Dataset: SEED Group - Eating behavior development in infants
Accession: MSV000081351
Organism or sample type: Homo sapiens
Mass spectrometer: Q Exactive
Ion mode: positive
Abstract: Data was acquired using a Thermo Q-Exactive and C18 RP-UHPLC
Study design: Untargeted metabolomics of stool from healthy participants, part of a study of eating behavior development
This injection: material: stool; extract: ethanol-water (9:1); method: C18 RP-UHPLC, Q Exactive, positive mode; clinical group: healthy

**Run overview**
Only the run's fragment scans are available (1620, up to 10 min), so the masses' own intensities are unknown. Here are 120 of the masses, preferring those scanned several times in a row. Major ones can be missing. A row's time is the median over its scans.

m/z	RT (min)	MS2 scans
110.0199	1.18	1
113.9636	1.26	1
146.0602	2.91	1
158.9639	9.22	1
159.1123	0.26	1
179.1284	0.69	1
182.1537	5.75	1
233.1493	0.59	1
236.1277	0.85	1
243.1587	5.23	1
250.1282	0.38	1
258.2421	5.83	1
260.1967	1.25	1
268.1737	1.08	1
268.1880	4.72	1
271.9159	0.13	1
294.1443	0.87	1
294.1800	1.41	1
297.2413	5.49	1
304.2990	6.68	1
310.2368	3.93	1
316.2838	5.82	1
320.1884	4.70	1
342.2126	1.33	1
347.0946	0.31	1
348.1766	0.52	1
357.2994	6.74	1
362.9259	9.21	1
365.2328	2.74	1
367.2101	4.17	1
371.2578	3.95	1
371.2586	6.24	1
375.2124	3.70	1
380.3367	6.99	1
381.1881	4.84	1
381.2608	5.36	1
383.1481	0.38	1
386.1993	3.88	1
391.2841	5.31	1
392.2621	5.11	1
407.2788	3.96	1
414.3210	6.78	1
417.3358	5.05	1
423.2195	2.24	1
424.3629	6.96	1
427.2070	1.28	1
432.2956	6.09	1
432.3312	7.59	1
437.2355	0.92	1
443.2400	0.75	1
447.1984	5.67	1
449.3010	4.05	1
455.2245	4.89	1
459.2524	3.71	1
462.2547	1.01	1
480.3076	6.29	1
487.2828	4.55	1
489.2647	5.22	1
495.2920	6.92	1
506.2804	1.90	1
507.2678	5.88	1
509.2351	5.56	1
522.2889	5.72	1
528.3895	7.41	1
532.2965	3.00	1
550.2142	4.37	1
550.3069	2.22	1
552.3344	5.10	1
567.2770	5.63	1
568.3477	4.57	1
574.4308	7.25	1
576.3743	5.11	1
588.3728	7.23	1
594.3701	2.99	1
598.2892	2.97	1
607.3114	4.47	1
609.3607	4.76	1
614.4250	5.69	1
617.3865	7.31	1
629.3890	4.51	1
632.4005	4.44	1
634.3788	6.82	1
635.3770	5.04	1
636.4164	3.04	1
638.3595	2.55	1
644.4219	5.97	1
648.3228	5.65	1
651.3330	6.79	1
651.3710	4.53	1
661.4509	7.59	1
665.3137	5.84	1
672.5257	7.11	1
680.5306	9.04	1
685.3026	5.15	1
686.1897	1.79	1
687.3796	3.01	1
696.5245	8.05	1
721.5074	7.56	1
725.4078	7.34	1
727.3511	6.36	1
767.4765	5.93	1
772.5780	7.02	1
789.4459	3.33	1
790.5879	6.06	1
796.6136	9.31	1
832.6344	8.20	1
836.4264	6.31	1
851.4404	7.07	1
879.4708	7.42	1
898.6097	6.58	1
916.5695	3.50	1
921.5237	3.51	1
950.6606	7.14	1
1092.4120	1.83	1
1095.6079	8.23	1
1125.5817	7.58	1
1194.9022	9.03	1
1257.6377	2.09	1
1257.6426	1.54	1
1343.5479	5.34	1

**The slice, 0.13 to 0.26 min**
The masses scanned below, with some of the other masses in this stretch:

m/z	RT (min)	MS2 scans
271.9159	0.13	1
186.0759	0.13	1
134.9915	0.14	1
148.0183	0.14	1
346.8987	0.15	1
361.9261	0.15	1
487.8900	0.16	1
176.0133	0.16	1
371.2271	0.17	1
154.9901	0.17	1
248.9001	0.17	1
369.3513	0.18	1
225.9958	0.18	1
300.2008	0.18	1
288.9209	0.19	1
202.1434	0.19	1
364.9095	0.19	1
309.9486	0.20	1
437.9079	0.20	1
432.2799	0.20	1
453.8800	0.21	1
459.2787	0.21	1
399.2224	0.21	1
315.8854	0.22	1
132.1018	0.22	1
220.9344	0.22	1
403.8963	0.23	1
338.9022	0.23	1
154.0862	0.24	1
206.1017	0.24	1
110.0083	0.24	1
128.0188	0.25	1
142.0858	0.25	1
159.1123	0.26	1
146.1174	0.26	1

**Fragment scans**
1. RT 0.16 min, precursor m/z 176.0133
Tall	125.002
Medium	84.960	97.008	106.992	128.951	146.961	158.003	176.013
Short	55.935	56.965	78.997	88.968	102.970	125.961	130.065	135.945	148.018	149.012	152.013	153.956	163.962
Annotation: Probably not a sample metabolite as such: calcium adduct ion, CaC6H6N3O+. (p = 0.83)

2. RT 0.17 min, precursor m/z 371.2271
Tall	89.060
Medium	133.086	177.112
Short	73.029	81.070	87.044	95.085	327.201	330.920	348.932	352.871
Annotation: Likely Octaethylene glycol, OCCOCCOCCOCCOCCOCCOCCOCCO (C16H34O9, [M+H]+). (p = 0.89). Class: Organooxygen compounds.
Structure candidates for C16H34O9 [M+H]+, most likely first:
- Octaethylene glycol, OCCOCCOCCOCCOCCOCCOCCOCCO (89%)
- not listed (11%)
Annotated peaks:
- 327.201 C14H31O8+ loss of C2H4O
- 177.112 C8H17O4+ (piece *CCOCCOCCOCCO)
- 95.085 C7H11+
- 89.060 C4H9O2+ (piece *CCOCCO)
- 87.044 C4H7O2+

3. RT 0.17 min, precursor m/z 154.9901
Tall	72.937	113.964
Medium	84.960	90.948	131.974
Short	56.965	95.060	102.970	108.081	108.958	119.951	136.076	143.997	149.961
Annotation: Reads as inorganic or metal-containing ion. (p = 0.80)

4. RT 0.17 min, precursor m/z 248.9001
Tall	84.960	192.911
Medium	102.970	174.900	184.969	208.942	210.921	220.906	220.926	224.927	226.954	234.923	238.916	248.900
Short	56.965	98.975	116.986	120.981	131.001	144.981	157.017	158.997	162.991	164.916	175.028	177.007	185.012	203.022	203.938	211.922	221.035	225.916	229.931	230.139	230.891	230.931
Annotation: Reads as inorganic or metal-containing ion. (p = 0.80)

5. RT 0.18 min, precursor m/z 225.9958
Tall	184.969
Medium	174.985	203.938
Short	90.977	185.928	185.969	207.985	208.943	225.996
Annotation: Reads as inorganic or metal-containing ion. (p = 0.80)

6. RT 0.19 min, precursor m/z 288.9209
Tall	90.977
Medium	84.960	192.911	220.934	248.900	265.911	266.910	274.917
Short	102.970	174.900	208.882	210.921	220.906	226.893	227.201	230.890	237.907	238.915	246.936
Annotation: Reads as inorganic or metal-containing ion. (p = 0.80)

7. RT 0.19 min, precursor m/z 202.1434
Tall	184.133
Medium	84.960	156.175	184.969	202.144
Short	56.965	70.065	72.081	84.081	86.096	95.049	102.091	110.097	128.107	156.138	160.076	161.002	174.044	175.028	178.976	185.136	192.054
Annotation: Tentative composition C10H20NO3+. (p = 0.88).
Annotated peaks:
- 202.144 precursor
- 184.133 C10H18NO2+ loss of H2O
- 156.138 C9H18NO+ loss of CH2O2
- 95.049 C6H7O+
- 86.096 C5H12N+ loss of C5H8O3
- 84.081 C5H10N+ loss of C5H10O3

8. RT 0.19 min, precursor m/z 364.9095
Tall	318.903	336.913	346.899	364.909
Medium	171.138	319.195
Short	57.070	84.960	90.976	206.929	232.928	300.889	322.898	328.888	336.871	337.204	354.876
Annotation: Reads as inorganic or metal-containing ion. (p = 0.80)

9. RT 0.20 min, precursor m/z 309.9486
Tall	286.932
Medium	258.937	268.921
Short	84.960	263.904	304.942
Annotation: Reads as inorganic or metal-containing ion. (p = 0.80)

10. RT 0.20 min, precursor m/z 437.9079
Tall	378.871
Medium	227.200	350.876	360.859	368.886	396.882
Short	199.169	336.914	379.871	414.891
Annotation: Reads as inorganic or metal-containing ion. (p = 0.80)

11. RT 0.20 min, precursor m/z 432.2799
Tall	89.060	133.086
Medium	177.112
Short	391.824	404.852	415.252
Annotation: Likely Nonaethylene glycol, OCCOCCOCCOCCOCCOCCOCCOCCOCCO (C18H38O10, [M+NH4]+). (p = 0.87). Class: Organooxygen compounds.
Structure candidates for C18H38O10 [M+NH4]+, most likely first:
- Nonaethylene glycol, OCCOCCOCCOCCOCCOCCOCCOCCOCCO (87%)
- not listed (13%)
Annotated peaks:
- 415.252 C18H39O10+ loss of NH3
- 177.112 C8H17O4+ (piece *CCOCCOCCOCCO)
- 89.060 C4H9O2+ (piece *CCOCCO)

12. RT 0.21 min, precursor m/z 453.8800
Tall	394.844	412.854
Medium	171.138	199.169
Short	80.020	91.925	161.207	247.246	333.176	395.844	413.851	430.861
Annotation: Reads as inorganic or metal-containing ion. (p = 0.80)

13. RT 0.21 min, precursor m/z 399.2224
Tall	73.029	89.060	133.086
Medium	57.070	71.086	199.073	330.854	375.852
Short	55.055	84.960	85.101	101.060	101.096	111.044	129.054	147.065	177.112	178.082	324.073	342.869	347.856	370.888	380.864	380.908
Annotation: Tentative composition C17H35O10+. (p = 0.63).
Structure candidates for C17H34O10 [M+H]+, most likely first:
- O=C(O)CCOCCOCCOCCOCCOCCOCCOCCO (36%)
- not listed (64%)
Annotated peaks:
- 177.112 C8H17O4+
- 147.065 C6H11O4+
- 129.054 C6H9O3+
- 111.044 C6H7O2+
- 101.096 C6H13O+
- 101.060 C5H9O2+
- 89.060 C4H9O2+
- 85.101 C6H13+
- 73.029 C3H5O2+
- 71.086 C5H11+
- 57.070 C4H9+
- 55.055 C4H7+

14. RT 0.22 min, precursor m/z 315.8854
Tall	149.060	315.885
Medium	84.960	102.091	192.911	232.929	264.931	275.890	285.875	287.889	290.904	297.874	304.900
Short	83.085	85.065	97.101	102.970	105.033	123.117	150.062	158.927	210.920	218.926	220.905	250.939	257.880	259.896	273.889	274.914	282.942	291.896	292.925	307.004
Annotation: Reads as inorganic or metal-containing ion. (p = 0.80)

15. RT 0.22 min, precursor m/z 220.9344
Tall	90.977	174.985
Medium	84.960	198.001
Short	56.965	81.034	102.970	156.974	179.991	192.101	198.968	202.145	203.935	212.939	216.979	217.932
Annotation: Reads as inorganic or metal-containing ion. (p = 0.80)

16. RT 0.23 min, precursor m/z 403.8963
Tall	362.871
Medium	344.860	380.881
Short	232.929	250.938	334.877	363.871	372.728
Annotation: Reads as inorganic or metal-containing ion. (p = 0.80)

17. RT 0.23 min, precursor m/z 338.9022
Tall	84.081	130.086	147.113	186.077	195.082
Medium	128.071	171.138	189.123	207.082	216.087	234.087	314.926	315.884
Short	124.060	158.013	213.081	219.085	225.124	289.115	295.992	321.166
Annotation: Reads as inorganic or metal-containing ion. A better scan would help confirm this. (p = 0.63)

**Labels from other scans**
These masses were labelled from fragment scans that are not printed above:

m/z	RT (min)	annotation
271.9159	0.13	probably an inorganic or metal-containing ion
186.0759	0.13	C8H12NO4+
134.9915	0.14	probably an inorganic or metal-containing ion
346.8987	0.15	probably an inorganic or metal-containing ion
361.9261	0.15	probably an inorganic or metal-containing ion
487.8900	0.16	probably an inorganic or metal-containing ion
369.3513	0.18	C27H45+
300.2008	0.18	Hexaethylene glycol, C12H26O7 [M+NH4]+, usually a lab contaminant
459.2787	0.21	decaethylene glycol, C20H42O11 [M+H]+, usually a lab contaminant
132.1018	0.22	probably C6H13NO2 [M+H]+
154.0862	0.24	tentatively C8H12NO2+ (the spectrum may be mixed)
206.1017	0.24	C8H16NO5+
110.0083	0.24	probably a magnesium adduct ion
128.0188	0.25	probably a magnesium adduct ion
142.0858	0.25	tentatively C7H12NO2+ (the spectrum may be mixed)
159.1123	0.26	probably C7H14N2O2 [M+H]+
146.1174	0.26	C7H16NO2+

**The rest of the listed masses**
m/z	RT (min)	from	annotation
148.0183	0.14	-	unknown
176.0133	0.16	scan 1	probably a calcium adduct ion
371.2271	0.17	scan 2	likely Octaethylene glycol, C16H34O9 [M+H]+, usually a lab contaminant
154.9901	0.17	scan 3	probably an inorganic or metal-containing ion
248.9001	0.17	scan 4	probably an inorganic or metal-containing ion
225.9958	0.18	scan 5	probably an inorganic or metal-containing ion
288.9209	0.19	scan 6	probably an inorganic or metal-containing ion
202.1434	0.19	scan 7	tentatively C10H20NO3+
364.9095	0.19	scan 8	probably an inorganic or metal-containing ion
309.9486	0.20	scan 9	probably an inorganic or metal-containing ion
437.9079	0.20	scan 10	probably an inorganic or metal-containing ion
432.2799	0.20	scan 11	likely Nonaethylene glycol, C18H38O10 [M+NH4]+, usually a lab contaminant
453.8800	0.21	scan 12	probably an inorganic or metal-containing ion
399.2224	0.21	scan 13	tentatively C17H35O10+
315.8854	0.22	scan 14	probably an inorganic or metal-containing ion
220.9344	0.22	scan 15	probably an inorganic or metal-containing ion
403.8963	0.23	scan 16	probably an inorganic or metal-containing ion
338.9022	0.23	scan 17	probably an inorganic or metal-containing ion